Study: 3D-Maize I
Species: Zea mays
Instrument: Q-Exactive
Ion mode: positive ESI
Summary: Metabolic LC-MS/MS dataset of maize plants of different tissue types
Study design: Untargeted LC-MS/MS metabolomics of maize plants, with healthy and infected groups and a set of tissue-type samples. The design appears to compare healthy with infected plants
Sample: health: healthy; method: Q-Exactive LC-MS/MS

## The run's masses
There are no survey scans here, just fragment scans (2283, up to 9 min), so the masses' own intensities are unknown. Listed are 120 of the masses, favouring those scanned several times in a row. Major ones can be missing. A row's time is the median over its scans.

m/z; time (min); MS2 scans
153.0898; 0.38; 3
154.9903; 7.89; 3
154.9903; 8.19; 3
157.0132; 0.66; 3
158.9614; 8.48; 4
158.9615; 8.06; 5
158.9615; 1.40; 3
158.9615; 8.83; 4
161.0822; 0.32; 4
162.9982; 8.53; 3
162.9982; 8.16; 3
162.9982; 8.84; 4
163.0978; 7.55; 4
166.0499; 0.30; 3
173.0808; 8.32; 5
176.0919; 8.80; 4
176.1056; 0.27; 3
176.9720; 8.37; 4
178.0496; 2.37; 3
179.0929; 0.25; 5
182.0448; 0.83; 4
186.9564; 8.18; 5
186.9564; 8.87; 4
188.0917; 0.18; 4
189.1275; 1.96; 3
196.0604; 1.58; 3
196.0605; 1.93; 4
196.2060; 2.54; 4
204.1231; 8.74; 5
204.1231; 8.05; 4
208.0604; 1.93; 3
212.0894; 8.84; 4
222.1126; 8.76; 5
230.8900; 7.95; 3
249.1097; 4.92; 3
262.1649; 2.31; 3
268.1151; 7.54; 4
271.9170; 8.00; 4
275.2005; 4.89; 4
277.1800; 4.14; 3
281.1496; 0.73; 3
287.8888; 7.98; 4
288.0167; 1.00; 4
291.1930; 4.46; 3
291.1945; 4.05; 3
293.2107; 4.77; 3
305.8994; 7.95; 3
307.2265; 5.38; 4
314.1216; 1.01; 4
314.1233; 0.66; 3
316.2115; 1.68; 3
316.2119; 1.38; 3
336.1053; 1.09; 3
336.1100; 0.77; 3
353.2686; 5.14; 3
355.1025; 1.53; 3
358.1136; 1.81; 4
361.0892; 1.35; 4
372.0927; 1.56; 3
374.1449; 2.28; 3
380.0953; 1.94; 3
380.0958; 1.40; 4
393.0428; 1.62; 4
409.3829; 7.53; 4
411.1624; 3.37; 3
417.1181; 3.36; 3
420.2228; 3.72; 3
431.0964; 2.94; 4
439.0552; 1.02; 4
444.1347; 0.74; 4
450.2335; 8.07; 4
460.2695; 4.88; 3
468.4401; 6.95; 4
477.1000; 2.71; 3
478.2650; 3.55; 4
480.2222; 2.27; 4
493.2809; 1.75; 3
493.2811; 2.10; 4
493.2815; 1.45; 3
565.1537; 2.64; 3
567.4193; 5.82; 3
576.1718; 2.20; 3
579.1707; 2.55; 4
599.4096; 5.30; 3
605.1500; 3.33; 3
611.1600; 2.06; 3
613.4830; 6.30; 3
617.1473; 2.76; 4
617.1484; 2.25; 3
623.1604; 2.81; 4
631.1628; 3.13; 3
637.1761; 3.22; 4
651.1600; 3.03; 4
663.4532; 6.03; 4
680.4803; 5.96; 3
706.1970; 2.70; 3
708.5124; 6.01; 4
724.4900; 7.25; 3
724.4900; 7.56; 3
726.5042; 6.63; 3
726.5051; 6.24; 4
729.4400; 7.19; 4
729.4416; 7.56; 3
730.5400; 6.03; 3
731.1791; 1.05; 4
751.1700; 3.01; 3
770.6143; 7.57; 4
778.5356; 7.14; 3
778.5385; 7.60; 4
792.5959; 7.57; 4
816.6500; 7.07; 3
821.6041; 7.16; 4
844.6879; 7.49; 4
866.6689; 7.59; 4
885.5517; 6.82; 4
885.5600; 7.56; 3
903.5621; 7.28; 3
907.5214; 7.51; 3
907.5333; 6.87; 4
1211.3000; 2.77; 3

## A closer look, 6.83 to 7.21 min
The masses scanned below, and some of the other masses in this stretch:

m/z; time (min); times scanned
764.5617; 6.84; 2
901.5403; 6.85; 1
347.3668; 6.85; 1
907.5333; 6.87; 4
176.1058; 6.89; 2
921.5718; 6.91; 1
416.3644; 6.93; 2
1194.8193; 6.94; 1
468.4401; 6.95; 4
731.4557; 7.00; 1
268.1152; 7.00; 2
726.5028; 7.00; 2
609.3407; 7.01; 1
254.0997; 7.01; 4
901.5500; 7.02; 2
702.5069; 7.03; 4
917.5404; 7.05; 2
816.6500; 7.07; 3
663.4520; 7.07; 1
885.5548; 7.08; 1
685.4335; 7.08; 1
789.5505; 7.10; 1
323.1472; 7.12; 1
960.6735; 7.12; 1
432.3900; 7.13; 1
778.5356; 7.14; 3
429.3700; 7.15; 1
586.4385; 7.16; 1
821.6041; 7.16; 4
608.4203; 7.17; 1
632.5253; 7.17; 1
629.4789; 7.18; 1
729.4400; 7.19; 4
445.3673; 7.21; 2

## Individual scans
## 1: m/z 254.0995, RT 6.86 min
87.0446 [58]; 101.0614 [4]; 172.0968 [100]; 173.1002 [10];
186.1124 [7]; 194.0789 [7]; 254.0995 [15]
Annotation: Tentatively 2-[acetyl(2-acetyloxyethyl)amino]ethyl acetate, CC(=O)OCCN(CCOC(C)=O)C(C)=O (C10H17NO5, [M+Na]+). Class: Carboxylic acids and derivatives.
Ranked candidates for C10H17NO5 [M+Na]+:
  2-[acetyl(2-acetyloxyethyl)amino]ethyl acetate, CC(=O)OCCN(CCOC(C)=O)C(C)=O, p=0.65
  something else, p=0.35
Peak formulas, by exact mass:
  87.0446 C4H7O2+
  172.0968 C8H14NO3+ (loss of C2H3NaO2)
  186.1124 C9H16NO3+ (loss of CHNaO2)
  194.0789 C8H13NNaO3+ (loss of C2H4O2)
  254.0995 precursor

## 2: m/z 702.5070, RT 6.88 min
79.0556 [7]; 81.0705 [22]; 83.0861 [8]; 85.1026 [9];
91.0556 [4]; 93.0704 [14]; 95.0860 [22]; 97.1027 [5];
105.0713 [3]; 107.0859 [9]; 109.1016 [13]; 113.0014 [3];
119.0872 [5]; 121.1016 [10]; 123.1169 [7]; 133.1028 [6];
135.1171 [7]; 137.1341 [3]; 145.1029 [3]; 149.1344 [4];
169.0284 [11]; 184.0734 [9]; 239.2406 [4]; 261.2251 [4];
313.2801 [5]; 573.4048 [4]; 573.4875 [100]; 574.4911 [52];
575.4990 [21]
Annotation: Best ion formula, uncertain: C38H73NO8P+.
Peak formulas, by exact mass:
  81.0705 C6H9+
  83.0861 C6H11+
  93.0704 C7H9+
  95.0860 C7H11+
  107.0859 C8H11+
  109.1016 C8H13+
  123.1169 C9H15+
  135.1171 C10H15+
  184.0734 C5H15NO4P+
  573.4875 C37H65O4+

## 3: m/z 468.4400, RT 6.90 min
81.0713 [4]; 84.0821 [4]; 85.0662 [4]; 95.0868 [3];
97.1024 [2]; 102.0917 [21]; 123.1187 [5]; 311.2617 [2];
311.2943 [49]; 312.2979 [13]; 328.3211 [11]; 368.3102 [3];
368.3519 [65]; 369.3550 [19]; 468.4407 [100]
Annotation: Tentatively CCCCCCCCCCCCCCCCCC(=O)OCCN1C(C)(C)CC(O)CC1(C)C or a related isomer (C29H57NO3, [M+H]+). Class: Fatty Acyls. A better scan would help confirm this.
Peak formulas, by exact mass:
  95.0868 C7H11+
  102.0917 C5H12NO+
  311.2943 C20H39O2+
  328.3211 C20H42NO2+
  368.3519 C23H46NO2+
  468.4407 precursor

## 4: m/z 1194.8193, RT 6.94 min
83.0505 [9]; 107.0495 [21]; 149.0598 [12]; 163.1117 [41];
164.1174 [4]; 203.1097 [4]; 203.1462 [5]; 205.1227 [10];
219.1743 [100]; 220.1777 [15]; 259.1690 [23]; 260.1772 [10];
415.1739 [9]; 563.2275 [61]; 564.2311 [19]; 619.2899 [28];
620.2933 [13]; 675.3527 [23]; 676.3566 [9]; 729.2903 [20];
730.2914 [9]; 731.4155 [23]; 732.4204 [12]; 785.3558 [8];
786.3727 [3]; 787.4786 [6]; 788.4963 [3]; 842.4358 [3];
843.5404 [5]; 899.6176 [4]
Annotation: [M+NH4]+ of C73H108O12, probably Antioxidant 1010, CC(C)(C)c1cc(CCC(=O)OCC(COC(=O)CCc2cc(C(C)(C)C)c(O)c(C(C)(C)C)c2)(COC(=O)CCc2cc(C(C)(C)C)c(O)c(C(C)(C)C)c2)COC(=O)CCc2cc(C(C)(C)C)c(O)c(C(C)(C)C)c2)cc(C(C)(C)C)c1O.
Ranked candidates for C73H108O12 [M+NH4]+:
  Antioxidant 1010, CC(C)(C)c1cc(CCC(=O)OCC(COC(=O)CCc2cc(C(C)(C)C)c(O)c(C(C)(C)C)c2)(COC(=O)CCc2cc(C(C)(C)C)c(O)c(C(C)(C)C)c2)COC(=O)CCc2cc(C(C)(C)C)c(O)c(C(C)(C)C)c2)cc(C(C)(C)C)c1O, p=0.83
  something else, p=0.17
Peak formulas, by exact mass:
  107.0495 C7H7O+ hydroxybenzyl
  149.0598 C9H9O2+
  163.1117 C11H15O+
  205.1227 C13H17O2+
  219.1743 C15H23O+
  259.1690 C17H23O2+
  675.3527 C40H51O9+
  729.2903 C41H45O12+
  731.4155 C44H59O9+
  785.3558 C45H53O12+
  787.4786 C48H67O9+
  843.5404 C52H75O9+
  899.6176 C60H83O6+

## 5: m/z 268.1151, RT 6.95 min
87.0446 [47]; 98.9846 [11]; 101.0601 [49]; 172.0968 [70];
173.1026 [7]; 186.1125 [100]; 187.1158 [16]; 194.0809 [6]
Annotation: Best ion formula, uncertain: C11H19NNaO5+. Another ion of the same compound would help confirm this.
Peak formulas, by exact mass:
  87.0446 C4H7O2+
  101.0601 C5H9O2+
  172.0968 C8H14NO3+ (loss of C3H5NaO2)
  186.1125 C9H16NO3+ (loss of C2H3NaO2)
  194.0809 C10H12NO3+

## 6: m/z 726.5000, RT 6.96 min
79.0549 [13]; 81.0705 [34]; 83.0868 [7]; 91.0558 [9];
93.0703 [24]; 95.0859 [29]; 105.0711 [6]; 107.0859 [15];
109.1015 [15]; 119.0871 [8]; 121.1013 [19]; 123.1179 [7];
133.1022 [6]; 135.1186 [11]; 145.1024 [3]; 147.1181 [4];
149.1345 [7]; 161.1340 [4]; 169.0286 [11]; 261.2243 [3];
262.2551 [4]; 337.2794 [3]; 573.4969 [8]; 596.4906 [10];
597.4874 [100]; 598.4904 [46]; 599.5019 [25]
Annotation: Fragments with one fitting formula: 133.1022 C10H13+, 123.1179 C9H15+, 109.1015 C8H13+, 107.0859 C8H11+, 95.0859 C7H11+, 93.0703 C7H9+, 81.0705 C6H9+, 79.0549 C6H7+.

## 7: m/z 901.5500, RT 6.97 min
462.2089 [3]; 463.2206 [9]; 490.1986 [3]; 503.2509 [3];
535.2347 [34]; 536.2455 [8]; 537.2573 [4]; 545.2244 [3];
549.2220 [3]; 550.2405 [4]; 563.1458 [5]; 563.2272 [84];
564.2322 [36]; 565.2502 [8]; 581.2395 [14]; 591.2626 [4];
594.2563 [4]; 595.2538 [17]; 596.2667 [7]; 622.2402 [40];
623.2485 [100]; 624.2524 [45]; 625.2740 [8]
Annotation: Best ion formula, uncertain: C55H73N4O7+.

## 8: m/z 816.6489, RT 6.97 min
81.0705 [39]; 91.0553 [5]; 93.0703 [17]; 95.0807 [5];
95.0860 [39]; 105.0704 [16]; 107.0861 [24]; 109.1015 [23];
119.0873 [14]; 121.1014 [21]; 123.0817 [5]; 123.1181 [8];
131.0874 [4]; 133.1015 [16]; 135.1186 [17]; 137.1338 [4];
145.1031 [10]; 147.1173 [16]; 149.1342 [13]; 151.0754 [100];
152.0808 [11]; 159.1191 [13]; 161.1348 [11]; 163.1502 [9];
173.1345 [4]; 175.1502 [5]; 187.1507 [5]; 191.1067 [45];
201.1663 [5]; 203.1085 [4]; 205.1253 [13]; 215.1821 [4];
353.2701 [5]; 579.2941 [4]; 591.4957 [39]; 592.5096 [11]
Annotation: Fragments with one fitting formula: 147.1173 C11H15+, 133.1015 C10H13+, 109.1015 C8H13+, 107.0861 C8H11+, 105.0704 C8H9+, 95.0860 C7H11+, 93.0703 C7H9+, 81.0705 C6H9+.

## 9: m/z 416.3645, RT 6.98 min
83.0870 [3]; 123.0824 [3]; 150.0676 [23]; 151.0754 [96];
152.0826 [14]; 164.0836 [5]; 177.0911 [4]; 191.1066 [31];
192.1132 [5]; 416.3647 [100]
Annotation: Candidate ion formulas, none certain: C24H51NO2P+ 0.09.

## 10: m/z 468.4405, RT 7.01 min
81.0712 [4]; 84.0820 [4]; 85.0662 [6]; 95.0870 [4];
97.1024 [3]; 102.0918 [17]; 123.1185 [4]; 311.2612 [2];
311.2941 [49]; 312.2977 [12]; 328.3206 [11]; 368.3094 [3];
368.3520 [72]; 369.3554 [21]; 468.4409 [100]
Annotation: Tentatively CCCCCCCCCCCCCCCCCC(=O)OCCN1C(C)(C)CC(O)CC1(C)C or a related isomer (C29H57NO3, [M+H]+). Class: Fatty Acyls. A better scan would help confirm this.
Peak formulas, by exact mass:
  97.1024 C7H13+
  102.0918 C5H12NO+
  311.2941 C20H39O2+
  328.3206 C20H42NO2+
  368.3520 C23H46NO2+
  468.4409 precursor

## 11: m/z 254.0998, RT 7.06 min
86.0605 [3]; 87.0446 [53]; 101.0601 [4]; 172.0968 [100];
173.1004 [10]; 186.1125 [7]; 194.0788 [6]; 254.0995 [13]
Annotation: Tentatively 2-[acetyl(2-acetyloxyethyl)amino]ethyl acetate, CC(=O)OCCN(CCOC(C)=O)C(C)=O (C10H17NO5, [M+Na]+). Class: Carboxylic acids and derivatives.
Ranked candidates for C10H17NO5 [M+Na]+:
  2-[acetyl(2-acetyloxyethyl)amino]ethyl acetate, CC(=O)OCCN(CCOC(C)=O)C(C)=O, p=0.65
  something else, p=0.35
Peak formulas, by exact mass:
  87.0446 C4H7O2+
  172.0968 C8H14NO3+ (loss of C2H3NaO2)
  186.1125 C9H16NO3+ (loss of CHNaO2)
  194.0788 C8H13NNaO3+ (loss of C2H4O2)
  254.0995 precursor

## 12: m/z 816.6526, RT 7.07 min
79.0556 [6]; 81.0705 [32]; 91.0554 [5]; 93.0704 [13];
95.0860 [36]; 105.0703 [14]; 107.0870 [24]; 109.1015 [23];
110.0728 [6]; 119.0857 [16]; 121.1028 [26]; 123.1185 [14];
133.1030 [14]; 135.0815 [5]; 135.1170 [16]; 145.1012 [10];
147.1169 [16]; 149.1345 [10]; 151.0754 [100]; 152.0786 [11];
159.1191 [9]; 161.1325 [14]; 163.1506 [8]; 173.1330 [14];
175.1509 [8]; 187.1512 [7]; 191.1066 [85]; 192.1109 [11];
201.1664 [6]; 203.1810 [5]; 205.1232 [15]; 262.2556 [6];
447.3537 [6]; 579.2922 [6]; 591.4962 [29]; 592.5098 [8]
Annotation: Fragments with one fitting formula: 173.1330 C13H17+, 161.1325 C12H17+, 147.1169 C11H15+, 145.1012 C11H13+, 135.1170 C10H15+, 135.0815 C9H11O+, 119.0857 C9H11+, 109.1015 C8H13+, 105.0703 C8H9+, 95.0860 C7H11+, 93.0704 C7H9+, 81.0705 C6H9+.

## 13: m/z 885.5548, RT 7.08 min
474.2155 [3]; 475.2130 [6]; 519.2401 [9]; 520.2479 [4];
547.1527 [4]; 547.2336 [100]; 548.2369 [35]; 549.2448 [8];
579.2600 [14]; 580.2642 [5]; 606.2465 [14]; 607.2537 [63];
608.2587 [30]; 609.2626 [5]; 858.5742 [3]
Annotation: C55H73N4O6+; most likely C55H72N4O6 as [M+H]+. No structure assigned.

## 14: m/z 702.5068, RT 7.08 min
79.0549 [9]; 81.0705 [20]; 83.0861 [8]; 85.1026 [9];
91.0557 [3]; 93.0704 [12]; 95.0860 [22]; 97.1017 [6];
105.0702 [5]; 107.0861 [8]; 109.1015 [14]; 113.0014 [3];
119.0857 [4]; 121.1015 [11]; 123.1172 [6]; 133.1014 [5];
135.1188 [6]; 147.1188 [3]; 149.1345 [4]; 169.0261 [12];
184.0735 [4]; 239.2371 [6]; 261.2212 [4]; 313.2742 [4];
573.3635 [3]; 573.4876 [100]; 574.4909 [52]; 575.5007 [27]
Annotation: Best ion formula, uncertain: C38H73NO8P+.
Peak formulas, by exact mass:
  79.0549 C6H7+
  81.0705 C6H9+
  83.0861 C6H11+
  93.0704 C7H9+
  95.0860 C7H11+
  97.1017 C7H13+
  105.0702 C8H9+
  107.0861 C8H11+
  109.1015 C8H13+
  119.0857 C9H11+
  123.1172 C9H15+
  133.1014 C10H13+
  169.0261 C4H10O5P+
  184.0735 C5H15NO4P+
  239.2371 C16H31O+
  313.2742 C19H37O3+
  573.4876 C37H65O4+

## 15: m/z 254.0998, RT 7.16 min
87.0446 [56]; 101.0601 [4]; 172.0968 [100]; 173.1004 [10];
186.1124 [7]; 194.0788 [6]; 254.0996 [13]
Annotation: Tentatively 2-[acetyl(2-acetyloxyethyl)amino]ethyl acetate, CC(=O)OCCN(CCOC(C)=O)C(C)=O (C10H17NO5, [M+Na]+).
Ranked candidates for C10H17NO5 [M+Na]+:
  2-[acetyl(2-acetyloxyethyl)amino]ethyl acetate, CC(=O)OCCN(CCOC(C)=O)C(C)=O, p=0.65
  something else, p=0.35
Peak formulas, by exact mass:
  87.0446 C4H7O2+
  101.0601 C5H9O2+
  172.0968 C8H14NO3+ (loss of C2H3NaO2)
  186.1124 C9H16NO3+ (loss of CHNaO2)
  194.0788 C8H13NNaO3+ (loss of C2H4O2)
  254.0996 precursor

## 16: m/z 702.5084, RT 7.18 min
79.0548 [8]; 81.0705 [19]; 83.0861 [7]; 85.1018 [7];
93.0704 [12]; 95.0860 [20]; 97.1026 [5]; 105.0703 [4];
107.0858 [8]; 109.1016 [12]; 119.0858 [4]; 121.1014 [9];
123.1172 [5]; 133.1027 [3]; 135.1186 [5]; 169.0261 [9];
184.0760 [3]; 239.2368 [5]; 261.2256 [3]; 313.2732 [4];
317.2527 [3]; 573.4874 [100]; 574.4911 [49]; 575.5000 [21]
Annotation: Best ion formula, uncertain: C38H73NO8P+.
Peak formulas, by exact mass:
  79.0548 C6H7+
  81.0705 C6H9+
  83.0861 C6H11+
  85.1018 C6H13+
  93.0704 C7H9+
  95.0860 C7H11+
  107.0858 C8H11+
  109.1016 C8H13+
  119.0858 C9H11+
  123.1172 C9H15+
  169.0261 C4H10O5P+
  239.2368 C16H31O+
  313.2732 C19H37O3+
  573.4874 C37H65O4+

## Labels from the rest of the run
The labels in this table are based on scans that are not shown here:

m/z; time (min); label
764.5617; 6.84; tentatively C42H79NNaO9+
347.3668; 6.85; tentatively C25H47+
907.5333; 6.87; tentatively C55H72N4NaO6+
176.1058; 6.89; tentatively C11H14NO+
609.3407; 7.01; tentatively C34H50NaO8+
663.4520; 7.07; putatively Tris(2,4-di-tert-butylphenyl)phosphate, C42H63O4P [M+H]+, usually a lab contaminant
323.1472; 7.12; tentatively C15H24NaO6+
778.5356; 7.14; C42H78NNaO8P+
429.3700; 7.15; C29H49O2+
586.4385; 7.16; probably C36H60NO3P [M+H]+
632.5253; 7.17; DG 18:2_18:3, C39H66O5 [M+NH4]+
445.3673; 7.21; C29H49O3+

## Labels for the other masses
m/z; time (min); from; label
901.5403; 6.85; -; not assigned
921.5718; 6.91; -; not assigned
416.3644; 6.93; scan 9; not assigned
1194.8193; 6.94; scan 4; likely Antioxidant 1010, C73H108O12 [M+NH4]+, usually a lab contaminant
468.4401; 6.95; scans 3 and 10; tentatively CCCCCCCCCCCCCCCCCC(=O)OCCN1C(C)(C)CC(O)CC1(C)C or an isomer, C29H57NO3 [M+H]+, usually a lab contaminant
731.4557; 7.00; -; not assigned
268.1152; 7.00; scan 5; tentatively C11H19NNaO5+
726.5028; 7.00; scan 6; not assigned
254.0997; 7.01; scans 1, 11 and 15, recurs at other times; tentatively 2-[acetyl(2-acetyloxyethyl)amino]ethyl acetate, C10H17NO5 [M+Na]+, usually a lab contaminant (perhaps background, or a peak's tail)
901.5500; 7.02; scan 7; tentatively C55H73N4O7+
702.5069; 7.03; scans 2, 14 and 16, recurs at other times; tentatively C38H73NO8P+ (perhaps background, or a peak's tail)
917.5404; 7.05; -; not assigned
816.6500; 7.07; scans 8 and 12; not assigned
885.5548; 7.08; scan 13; probably C55H72N4O6 [M+H]+
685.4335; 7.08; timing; probably [M+Na]+ of the molecule that gives 663.4520 (putatively Tris(2,4-di-tert-butylphenyl)phosphate), usually a lab contaminant
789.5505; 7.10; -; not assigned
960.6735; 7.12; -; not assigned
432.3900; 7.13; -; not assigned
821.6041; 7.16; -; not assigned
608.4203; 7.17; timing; probably [M+Na]+ of the molecule that gives 586.4385 (C36H60NO3P)
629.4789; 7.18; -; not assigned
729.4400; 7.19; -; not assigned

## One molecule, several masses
- At 7.07 min, 2 masses probably come from one molecule, putatively Tris(2,4-di-tert-butylphenyl)phosphate (C42H63O4P), usually a lab contaminant: 663.4520 [M+H]+ and 685.4335 [M+Na]+.
- At 7.16 min, 2 masses probably come from one molecule, C36H60NO3P: 586.4385 [M+H]+ and 608.4203 [M+Na]+.